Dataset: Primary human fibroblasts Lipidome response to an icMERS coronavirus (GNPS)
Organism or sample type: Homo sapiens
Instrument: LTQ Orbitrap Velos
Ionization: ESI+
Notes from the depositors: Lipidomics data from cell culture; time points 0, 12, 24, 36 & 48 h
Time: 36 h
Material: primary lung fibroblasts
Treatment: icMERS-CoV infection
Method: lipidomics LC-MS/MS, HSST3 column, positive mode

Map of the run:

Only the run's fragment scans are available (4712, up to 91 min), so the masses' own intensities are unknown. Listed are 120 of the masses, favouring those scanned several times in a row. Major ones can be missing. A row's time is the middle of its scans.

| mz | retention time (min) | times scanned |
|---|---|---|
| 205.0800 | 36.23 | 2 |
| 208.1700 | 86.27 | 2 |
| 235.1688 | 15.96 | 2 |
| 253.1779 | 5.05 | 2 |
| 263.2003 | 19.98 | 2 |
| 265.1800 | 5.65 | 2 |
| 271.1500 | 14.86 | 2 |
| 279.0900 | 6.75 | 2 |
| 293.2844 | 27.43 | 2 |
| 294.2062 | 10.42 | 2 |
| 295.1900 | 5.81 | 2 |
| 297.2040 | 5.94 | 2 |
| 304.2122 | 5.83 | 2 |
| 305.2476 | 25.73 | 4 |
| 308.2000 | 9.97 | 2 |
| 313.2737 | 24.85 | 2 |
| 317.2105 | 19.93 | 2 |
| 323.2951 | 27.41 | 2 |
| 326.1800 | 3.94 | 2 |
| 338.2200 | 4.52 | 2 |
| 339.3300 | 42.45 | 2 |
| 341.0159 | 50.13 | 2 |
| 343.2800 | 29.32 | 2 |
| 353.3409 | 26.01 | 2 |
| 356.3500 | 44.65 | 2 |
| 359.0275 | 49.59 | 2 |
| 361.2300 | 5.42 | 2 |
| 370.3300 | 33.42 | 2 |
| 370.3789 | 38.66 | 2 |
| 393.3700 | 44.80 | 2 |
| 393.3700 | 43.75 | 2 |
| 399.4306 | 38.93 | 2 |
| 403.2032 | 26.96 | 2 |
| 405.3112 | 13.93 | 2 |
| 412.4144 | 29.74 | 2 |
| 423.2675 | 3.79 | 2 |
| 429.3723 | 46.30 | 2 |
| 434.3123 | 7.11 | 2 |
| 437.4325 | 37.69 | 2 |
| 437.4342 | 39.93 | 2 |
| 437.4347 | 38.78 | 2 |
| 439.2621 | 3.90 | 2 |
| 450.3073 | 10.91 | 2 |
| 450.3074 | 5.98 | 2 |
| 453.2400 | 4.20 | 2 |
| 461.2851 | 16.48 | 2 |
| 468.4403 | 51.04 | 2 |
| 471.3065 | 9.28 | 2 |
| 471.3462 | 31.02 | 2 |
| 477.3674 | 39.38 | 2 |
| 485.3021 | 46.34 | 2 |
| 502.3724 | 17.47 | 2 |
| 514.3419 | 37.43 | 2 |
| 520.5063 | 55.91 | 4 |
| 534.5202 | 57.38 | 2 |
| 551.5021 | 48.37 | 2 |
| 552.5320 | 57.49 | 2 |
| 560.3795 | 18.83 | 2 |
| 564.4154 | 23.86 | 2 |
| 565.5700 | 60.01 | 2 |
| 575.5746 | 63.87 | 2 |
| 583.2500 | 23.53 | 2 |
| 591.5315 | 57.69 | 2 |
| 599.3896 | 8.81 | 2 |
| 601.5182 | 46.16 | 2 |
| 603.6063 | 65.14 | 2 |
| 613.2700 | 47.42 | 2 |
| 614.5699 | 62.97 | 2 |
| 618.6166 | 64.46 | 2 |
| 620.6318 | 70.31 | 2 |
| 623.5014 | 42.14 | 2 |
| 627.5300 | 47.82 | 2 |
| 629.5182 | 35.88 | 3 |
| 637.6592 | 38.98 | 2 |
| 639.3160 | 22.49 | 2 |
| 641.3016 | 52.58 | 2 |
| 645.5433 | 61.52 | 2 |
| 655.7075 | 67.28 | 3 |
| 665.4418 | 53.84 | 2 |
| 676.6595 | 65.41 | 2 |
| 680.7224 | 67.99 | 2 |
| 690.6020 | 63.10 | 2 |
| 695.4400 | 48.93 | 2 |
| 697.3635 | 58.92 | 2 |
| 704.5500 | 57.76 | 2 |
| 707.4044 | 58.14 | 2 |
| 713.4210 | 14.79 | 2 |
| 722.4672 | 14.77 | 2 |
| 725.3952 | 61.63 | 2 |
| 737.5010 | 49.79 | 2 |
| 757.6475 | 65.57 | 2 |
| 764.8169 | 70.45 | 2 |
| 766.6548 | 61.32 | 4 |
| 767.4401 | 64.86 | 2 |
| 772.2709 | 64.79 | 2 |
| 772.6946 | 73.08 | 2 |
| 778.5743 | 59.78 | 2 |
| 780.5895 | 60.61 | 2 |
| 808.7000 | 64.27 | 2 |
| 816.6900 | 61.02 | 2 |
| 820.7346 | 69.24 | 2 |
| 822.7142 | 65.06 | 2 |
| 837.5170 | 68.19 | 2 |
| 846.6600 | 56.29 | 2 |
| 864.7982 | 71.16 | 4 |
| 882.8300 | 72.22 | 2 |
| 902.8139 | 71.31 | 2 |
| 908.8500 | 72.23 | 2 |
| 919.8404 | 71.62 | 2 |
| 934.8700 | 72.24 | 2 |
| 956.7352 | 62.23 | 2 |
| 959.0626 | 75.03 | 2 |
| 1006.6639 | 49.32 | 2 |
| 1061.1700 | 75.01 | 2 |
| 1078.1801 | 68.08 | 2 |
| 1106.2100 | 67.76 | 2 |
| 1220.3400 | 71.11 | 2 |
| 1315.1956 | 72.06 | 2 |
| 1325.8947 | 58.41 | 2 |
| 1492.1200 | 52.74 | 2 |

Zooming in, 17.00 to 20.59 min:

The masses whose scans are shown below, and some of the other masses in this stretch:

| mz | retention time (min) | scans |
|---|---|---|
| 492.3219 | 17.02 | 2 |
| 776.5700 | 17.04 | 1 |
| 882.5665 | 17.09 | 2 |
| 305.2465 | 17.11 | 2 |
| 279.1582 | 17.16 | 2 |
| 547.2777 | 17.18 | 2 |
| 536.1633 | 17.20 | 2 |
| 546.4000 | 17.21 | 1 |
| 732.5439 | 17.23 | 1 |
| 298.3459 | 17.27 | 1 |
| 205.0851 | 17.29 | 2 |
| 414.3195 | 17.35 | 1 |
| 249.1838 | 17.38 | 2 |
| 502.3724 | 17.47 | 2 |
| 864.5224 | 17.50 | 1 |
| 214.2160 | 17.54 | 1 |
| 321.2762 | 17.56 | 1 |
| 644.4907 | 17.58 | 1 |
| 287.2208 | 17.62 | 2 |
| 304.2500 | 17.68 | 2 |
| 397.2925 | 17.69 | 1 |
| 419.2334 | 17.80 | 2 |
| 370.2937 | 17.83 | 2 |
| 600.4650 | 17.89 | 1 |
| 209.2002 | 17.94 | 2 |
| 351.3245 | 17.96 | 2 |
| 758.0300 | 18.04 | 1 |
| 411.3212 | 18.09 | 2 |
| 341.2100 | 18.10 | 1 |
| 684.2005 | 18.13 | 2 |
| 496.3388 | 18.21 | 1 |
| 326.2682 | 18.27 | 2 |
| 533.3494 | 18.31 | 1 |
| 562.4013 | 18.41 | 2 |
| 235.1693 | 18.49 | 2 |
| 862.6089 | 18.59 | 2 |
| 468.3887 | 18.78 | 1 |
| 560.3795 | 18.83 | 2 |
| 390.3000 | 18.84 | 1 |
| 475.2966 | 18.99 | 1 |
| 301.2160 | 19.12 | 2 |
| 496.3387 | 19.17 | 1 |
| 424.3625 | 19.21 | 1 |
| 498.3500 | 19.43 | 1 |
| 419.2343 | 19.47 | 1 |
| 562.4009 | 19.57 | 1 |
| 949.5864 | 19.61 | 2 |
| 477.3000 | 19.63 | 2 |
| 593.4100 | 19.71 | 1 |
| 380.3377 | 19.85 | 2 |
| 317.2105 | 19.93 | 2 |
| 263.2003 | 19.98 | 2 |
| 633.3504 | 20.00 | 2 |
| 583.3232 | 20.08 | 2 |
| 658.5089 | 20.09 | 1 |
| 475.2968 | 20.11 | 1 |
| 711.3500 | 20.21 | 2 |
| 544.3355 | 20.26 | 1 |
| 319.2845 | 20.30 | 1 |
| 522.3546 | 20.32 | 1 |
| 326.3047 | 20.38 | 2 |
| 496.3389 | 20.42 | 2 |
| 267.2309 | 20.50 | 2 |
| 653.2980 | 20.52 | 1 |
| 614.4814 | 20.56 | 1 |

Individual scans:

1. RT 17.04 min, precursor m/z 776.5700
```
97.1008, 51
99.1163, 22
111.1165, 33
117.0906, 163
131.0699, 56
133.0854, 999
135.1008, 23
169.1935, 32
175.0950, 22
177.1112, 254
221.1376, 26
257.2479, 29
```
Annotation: Tentatively CCCCCCCCCCCCOCCOCCOCCOCCOCCOCCOCCOCCOCCOCCOCCOCCOCCO or a related isomer (C38H78O14, [M+NH4]+). Estimated probability 0.52. Class: Organooxygen compounds.
Peak formulas, by exact mass: 97.1008 = C7H13+; 117.0906 = C6H13O2+; 131.0699 = C6H11O3+; 133.0854 = C6H13O3+; 177.1112 = C8H17O4+
Chance of each structure for C38H78O14 [M+NH4]+: CCCCCCCCCCCCOCCOCCOCCOCCOCCOCCOCCOCCOCCOCCOCCOCCOCCO 0.41; not listed 0.59

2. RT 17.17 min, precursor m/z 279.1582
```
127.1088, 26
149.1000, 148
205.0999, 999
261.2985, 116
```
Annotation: Ion formula C16H23O4+; adduct and structure open. This scan alone may not settle the call.

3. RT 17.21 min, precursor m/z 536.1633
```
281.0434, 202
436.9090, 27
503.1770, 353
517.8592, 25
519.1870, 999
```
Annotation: Likely siloxane background ion. This scan alone may not settle the call. Estimated probability 0.93.

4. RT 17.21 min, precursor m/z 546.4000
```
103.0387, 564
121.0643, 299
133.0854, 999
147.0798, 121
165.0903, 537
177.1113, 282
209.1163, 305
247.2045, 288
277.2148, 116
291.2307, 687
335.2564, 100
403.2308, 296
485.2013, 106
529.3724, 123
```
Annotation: Tentatively CCCCCCCCCc1ccc(OCCOCCOCCOCCOCCOCCOCCO)cc1 or a related isomer (C29H52O8, [M+NH4]+). Estimated probability 0.51.
Peak formulas, by exact mass: 103.0387 = C4H7O3+; 121.0643 = C8H9O+; 147.0798 = C10H11O+; 165.0903 = C10H13O2+; 209.1163 = C12H17O3+; 247.2045 = C17H27O+; 277.2148 = C18H29O2+; 291.2307 = C19H31O2+; 403.2308 = C20H35O8+; 529.3724 = C29H53O8+ loss of NH3
Chance of each structure for C29H52O8 [M+NH4]+: CCCCCCCCCc1ccc(OCCOCCOCCOCCOCCOCCOCCO)cc1 0.13; CCCCCCC(C)(C)c1ccc(OCCOCCOCCOCCOCCOCCOCCO)cc1 0.13; not listed 0.74

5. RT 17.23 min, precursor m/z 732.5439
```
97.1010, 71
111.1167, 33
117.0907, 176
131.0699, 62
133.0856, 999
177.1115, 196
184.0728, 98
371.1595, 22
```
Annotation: Tentatively CCCCCCCCCCCCOCCOCCOCCOCCOCCOCCOCCOCCOCCOCCOCCOCCO or a related isomer (C36H74O13, [M+NH4]+). This scan alone may not settle the call. Estimated probability 0.51.
Peak formulas, by exact mass: 97.1010 = C7H13+; 117.0907 = C6H13O2+; 131.0699 = C6H11O3+; 133.0856 = C6H13O3+; 177.1115 = C8H17O4+

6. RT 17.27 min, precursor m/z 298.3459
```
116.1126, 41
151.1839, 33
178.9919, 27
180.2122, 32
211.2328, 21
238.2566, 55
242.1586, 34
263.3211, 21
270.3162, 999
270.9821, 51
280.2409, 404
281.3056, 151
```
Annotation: Ion formula C20H44N+; adduct and structure open. Estimated probability 0.92.
Peak formulas, by exact mass: 270.3162 = C18H40N+ loss of C2H4

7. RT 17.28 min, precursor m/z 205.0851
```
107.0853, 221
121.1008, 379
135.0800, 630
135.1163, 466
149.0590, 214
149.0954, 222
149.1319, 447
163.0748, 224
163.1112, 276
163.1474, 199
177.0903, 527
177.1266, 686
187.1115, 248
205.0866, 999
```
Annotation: Ion formula C12H13O3+; adduct and structure open.

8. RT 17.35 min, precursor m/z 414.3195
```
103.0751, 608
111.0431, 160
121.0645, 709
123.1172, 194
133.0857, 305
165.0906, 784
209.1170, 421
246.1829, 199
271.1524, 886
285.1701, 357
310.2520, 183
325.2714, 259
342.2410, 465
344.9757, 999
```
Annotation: Ion formula C23H44NO5+; adduct and structure open. Estimated probability 0.93.
Peak formulas, by exact mass: 103.0751 = C5H11O2+; 111.0431 = C6H7O2+; 121.0645 = C8H9O+; 123.1172 = C9H15+; 165.0906 = C10H13O2+; 209.1170 = C12H17O3+; 271.1524 = C14H23O5+; 285.1701 = C15H25O5+; 310.2520 = C22H32N+; 325.2714 = C20H37O3+ loss of C3H7NO2

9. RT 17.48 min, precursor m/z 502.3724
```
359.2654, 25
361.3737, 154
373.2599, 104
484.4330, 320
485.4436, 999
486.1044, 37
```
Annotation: Ion formula C27H52NO7+; adduct and structure open. This scan alone may not settle the call. Some main peaks are unassigned, so the spectrum may be mixed.

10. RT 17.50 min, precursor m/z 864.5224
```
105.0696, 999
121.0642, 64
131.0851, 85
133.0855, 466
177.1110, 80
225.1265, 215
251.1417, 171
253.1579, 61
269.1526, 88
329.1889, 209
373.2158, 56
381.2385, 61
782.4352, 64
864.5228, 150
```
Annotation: Fragments with one fitting formula: 131.0851 C10H11+, 105.0696 C8H9+. No confident formula. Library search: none.

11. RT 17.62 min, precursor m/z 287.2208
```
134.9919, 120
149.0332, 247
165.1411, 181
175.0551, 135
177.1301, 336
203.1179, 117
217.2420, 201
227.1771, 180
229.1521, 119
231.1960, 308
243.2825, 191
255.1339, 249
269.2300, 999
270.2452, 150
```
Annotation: Best ion formula, uncertain: C16H31O4+. This scan alone may not settle the call. Some main peaks are unassigned, so the spectrum may be mixed.

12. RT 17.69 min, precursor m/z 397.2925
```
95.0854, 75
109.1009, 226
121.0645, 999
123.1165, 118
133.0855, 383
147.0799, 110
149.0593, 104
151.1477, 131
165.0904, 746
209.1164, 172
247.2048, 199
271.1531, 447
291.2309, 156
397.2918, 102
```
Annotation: Tentatively nonoxynol 4, CCCCCCCCCc1ccc(OCCOCCOCCOCCO)cc1 or a related isomer (C23H40O5, [M+H]+). Estimated probability 0.51.
Peak formulas, by exact mass: 95.0854 = C7H11+; 109.1009 = C8H13+; 121.0645 = C8H9O+; 123.1165 = C9H15+; 147.0799 = C10H11O+; 149.0593 = C9H9O2+; 151.1477 = C11H19+; 165.0904 = C10H13O2+; 209.1164 = C12H17O3+; 247.2048 = C17H27O+; 271.1531 = C14H23O5+; 291.2309 = C19H31O2+; 397.2918 = C23H41O5+ (precursor)
Chance of each structure for C23H40O5 [M+H]+: nonoxynol 4, CCCCCCCCCc1ccc(OCCOCCOCCOCCO)cc1 0.05; CCCCCCC(C)(C)c1ccc(OCCOCCOCCOCCO)cc1 0.05; not listed 0.90

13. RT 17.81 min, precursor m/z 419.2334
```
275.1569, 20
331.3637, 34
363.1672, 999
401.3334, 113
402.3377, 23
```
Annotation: Ion formula C24H36O4P+; adduct and structure open. This scan alone may not settle the call. Some main peaks are unassigned, so the spectrum may be mixed.

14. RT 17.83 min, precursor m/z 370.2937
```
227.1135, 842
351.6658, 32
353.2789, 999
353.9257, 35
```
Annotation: Ion formula C21H40NO4+; adduct and structure open. This scan alone may not settle the call. Some main peaks are unassigned, so the spectrum may be mixed.

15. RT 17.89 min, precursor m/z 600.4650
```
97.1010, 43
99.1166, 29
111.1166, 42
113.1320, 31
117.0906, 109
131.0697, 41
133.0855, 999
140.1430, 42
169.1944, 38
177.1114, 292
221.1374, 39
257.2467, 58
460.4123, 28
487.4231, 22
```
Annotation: Tentatively Polidocanol, CCCCCCCCCCCCOCCOCCOCCOCCOCCOCCOCCOCCOCCO or a related isomer (C30H62O10, [M+NH4]+). Estimated probability 0.58.
Peak formulas, by exact mass: 97.1010 = C7H13+; 111.1166 = C8H15+; 117.0906 = C6H13O2+; 131.0697 = C6H11O3+; 133.0855 = C6H13O3+; 177.1114 = C8H17O4+; 257.2467 = C16H33O2+

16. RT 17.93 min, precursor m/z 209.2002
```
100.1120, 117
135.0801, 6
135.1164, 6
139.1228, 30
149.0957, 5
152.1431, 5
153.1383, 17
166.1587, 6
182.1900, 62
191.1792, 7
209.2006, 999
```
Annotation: C13H25N2+; most likely C13H24N2 as [M+H]+. No structure assigned. Estimated probability 0.82.
Peak formulas, by exact mass: 100.1120 = C6H14N+; 135.1164 = C10H15+ loss of C3H10N2; 139.1228 = C8H15N2+ loss of C5H10; 152.1431 = C10H18N+ loss of C3H7N; 153.1383 = C9H17N2+ loss of C4H8; 166.1587 = C11H20N+ loss of C2H5N; 182.1900 = C12H24N+ loss of HCN; 209.2006 = C13H25N2+ (precursor)

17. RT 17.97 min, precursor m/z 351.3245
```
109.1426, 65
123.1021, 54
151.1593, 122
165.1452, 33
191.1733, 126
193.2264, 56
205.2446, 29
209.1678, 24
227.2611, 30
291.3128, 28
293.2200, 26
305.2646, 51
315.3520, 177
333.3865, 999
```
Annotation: Best ion formula, uncertain: C23H43O2+. This scan alone may not settle the call. Some main peaks are unassigned, so the spectrum may be mixed.

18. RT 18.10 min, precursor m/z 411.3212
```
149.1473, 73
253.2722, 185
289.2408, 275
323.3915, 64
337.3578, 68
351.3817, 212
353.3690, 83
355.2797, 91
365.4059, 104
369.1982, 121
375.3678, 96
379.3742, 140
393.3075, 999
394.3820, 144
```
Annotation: Formula candidates: C23H43N2O4+, score 0.79. If right, neutral C23H42N2O4, [M+H]+. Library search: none.

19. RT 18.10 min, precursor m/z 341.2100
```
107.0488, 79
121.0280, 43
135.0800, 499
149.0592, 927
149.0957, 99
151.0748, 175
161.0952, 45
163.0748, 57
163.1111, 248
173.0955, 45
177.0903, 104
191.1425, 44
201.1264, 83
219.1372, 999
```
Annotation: C22H29O3+; most likely C22H28O3 as [M+H]+. No structure assigned. Estimated probability 0.99.
Peak formulas, by exact mass: 107.0488 = C7H7O+; 121.0280 = C7H5O2+; 135.0800 = C9H11O+; 149.0592 = C9H9O2+; 149.0957 = C10H13O+; 151.0748 = C9H11O2+; 161.0952 = C11H13O+; 163.0748 = C10H11O2+; 163.1111 = C11H15O+; 173.0955 = C12H13O+; 177.0903 = C11H13O2+; 191.1425 = C13H19O+; 201.1264 = C14H17O+; 219.1372 = C14H19O2+

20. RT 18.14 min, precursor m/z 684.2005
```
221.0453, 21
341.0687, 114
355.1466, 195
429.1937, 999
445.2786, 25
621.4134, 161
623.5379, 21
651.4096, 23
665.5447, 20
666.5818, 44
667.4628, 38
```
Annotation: Likely siloxane background ion. This scan alone may not settle the call. Estimated probability 0.93.

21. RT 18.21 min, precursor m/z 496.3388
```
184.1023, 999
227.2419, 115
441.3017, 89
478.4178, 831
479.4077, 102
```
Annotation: Best ion formula, uncertain: C24H51NO7P+. Some main peaks are unassigned, so the spectrum may be mixed.

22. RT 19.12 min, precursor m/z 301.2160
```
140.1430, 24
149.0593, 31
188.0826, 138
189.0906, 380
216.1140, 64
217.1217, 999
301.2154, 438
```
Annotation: Ion formula C20H29O2+; adduct and structure open. Estimated probability 1.00.
Peak formulas, by exact mass: 189.0906 = C12H13O2+; 217.1217 = C14H17O2+ loss of C6H12; 301.2154 = C20H29O2+ (precursor)

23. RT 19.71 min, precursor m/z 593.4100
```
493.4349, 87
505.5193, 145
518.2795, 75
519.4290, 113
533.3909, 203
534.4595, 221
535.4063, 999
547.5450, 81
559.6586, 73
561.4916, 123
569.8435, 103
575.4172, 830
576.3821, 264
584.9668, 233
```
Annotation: Mass differences fit NH3 to 576.3821, C2H4O2 to 533.3909. No confident formula. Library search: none.

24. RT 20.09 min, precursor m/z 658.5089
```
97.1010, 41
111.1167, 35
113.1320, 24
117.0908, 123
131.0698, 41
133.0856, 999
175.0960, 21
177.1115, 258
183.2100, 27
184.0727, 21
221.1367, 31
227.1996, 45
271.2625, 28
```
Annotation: C33H72NO11+; most likely C33H68O11 as [M+NH4]+. No structure assigned. Estimated probability 0.97.
Peak formulas, by exact mass: 97.1010 = C7H13+; 117.0908 = C6H13O2+; 131.0698 = C6H11O3+; 133.0856 = C6H13O3+; 177.1115 = C8H17O4+; 227.1996 = C14H27O2+
Chance of each structure for C33H68O11 [M+NH4]+: CC(C)CCCCCCCCCCOCCOCCOCCOCCOCCOCCOCCOCCOCCOCCO 0.24; C13-Alcohol-10-ethoxylate, CCCCCCCCCCCCCOCCOCCOCCOCCOCCOCCOCCOCCOCCOCCO 0.20; not listed 0.56

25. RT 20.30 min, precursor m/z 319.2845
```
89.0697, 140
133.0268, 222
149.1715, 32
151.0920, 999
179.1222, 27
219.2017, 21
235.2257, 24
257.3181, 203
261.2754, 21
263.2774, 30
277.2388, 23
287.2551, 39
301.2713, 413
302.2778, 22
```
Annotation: Best ion formula, uncertain: C18H39O4+. This scan alone may not settle the call. Some main peaks are unassigned, so the spectrum may be mixed.

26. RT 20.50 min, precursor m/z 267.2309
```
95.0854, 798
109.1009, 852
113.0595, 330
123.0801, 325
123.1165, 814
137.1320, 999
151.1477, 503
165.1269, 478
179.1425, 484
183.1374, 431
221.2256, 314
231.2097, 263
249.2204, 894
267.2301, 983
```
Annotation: C17H31O2+; most likely C17H30O2 as [M+H]+. No structure assigned. Estimated probability 0.75.
Peak formulas, by exact mass: 95.0854 = C7H11+; 109.1009 = C8H13+; 113.0595 = C6H9O2+; 123.0801 = C8H11O+; 123.1165 = C9H15+; 137.1320 = C10H17+; 151.1477 = C11H19+; 165.1269 = C11H17O+; 179.1425 = C12H19O+ loss of C5H12O; 183.1374 = C11H19O2+ loss of C6H12; 221.2256 = C16H29+ loss of CH2O2; 231.2097 = C17H27+ loss of 2 H2O; 249.2204 = C17H29O+ loss of H2O; 267.2301 = C17H31O2+ (precursor)
Chance of each structure for C17H30O2 [M+H]+: 4-dodecyl-2-methyl-2H-furan-5-one, CCCCCCCCCCCCC1=CC(C)OC1=O 0.15; Capensifuranone, CCCC(C)CC(C)CC(C)C1OC(=O)C(C)=C1C 0.07; 2-heptyl-4-hexyl-2H-furan-5-one, CCCCCCCC1C=C(CCCCCC)C(=O)O1 0.06; not listed 0.72

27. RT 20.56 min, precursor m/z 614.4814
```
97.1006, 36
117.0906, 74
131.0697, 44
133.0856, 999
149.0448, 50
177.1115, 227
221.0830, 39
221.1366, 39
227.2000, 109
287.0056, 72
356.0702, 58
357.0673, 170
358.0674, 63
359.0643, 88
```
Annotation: Best ion formula, uncertain: C31H68NO10+. Estimated probability 0.64.
Peak formulas, by exact mass: 117.0906 = C6H13O2+; 131.0697 = C6H11O3+; 133.0856 = C6H13O3+; 149.0448 = C5H9O5+; 177.1115 = C8H17O4+; 227.2000 = C14H27O2+
Chance of each structure for C31H64O10 [M+NH4]+: CCCCCCCCCCCCCOCCOCCOCCOCCOCCOCCOCCOCCOCCO 0.22; CC(C)CCCCCCCCCCOCCOCCOCCOCCOCCOCCOCCOCCOCCO 0.04; not listed 0.74

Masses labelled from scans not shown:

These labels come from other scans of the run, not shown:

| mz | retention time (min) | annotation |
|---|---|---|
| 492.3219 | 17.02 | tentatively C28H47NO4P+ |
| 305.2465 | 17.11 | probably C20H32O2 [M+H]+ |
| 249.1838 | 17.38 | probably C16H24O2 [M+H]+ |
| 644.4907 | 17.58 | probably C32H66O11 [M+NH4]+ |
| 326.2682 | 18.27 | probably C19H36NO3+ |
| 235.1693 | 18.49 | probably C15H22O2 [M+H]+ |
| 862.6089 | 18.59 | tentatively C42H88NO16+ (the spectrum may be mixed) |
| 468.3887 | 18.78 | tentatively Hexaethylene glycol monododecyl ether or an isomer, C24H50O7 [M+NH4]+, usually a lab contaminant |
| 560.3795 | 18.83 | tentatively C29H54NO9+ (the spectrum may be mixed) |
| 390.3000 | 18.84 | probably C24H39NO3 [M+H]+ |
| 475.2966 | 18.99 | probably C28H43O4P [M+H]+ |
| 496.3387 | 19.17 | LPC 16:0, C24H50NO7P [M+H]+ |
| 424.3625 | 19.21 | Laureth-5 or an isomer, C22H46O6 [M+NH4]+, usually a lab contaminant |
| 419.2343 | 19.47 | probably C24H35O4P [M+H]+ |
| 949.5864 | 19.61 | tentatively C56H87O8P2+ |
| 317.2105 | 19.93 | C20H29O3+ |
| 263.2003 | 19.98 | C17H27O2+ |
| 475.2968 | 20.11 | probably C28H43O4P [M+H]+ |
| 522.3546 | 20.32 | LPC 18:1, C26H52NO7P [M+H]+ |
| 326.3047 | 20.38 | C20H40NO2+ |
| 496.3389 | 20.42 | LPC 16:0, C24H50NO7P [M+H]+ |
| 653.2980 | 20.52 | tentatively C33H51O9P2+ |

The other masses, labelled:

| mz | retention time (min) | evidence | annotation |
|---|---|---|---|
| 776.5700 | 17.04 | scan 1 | tentatively CCCCCCCCCCCCOCCOCCOCCOCCOCCOCCOCCOCCOCCOCCOCCOCCOCCO or an isomer, C38H78O14 [M+NH4]+, usually a lab contaminant |
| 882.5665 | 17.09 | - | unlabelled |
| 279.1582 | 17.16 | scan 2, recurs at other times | probably C16H23O4+ (perhaps background, or a peak's tail) |
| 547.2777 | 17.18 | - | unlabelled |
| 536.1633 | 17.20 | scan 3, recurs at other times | probably a siloxane background ion (perhaps background, or a peak's tail) |
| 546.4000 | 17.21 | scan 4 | tentatively CCCCCCCCCc1ccc(OCCOCCOCCOCCOCCOCCOCCO)cc1 or an isomer, C29H52O8 [M+NH4]+, usually a lab contaminant |
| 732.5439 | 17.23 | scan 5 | tentatively CCCCCCCCCCCCOCCOCCOCCOCCOCCOCCOCCOCCOCCOCCOCCOCCO or an isomer, C36H74O13 [M+NH4]+, usually a lab contaminant |
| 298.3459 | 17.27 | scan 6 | C20H44N+ |
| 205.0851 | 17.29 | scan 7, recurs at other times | probably C12H13O3+ (perhaps background, or a peak's tail) |
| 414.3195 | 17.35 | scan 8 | C23H44NO5+ |
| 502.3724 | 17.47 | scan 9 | probably C27H52NO7+ (the spectrum may be mixed) |
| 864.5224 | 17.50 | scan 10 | unlabelled |
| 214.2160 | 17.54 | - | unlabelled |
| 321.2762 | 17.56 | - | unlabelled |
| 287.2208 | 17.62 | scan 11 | tentatively C16H31O4+ (the spectrum may be mixed) |
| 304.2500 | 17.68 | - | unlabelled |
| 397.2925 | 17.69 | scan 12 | tentatively nonoxynol 4 or an isomer, C23H40O5 [M+H]+, usually a lab contaminant |
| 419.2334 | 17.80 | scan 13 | probably C24H36O4P+ (the spectrum may be mixed) |
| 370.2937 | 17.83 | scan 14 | probably C21H40NO4+ (the spectrum may be mixed) |
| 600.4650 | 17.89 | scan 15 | tentatively Polidocanol or an isomer, C30H62O10 [M+NH4]+, usually a lab contaminant |
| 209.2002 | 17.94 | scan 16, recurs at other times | probably C13H24N2 [M+H]+ (perhaps background, or a peak's tail) |
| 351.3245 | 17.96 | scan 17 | tentatively C23H43O2+ (the spectrum may be mixed) |
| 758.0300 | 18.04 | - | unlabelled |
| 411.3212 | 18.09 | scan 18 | unlabelled |
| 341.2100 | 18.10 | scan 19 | probably C22H28O3 [M+H]+ |
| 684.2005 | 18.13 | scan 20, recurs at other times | probably a siloxane background ion (perhaps background, or a peak's tail) |
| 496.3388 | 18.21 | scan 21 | tentatively C24H51NO7P+ (the spectrum may be mixed) |
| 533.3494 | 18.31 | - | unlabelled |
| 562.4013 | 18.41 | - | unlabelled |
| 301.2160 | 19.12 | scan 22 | C20H29O2+ |
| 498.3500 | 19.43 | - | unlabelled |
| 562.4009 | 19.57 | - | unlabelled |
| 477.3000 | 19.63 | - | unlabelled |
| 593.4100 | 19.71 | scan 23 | unlabelled |
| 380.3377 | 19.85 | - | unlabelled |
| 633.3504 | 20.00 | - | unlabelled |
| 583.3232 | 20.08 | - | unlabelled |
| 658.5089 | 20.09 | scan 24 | probably C33H68O11 [M+NH4]+ |
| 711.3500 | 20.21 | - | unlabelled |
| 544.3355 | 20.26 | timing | probably [M+Na]+ of the molecule that gives 522.3546 (LPC 18:1) |
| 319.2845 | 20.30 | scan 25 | tentatively C18H39O4+ (the spectrum may be mixed) |
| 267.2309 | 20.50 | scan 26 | probably C17H30O2 [M+H]+ |
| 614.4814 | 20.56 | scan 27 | tentatively C31H68NO10+ |

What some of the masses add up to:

- At 20.32 min, 2 masses probably come from one molecule, LPC 18:1 (C26H52NO7P): 522.3546 [M+H]+ and 544.3355 [M+Na]+.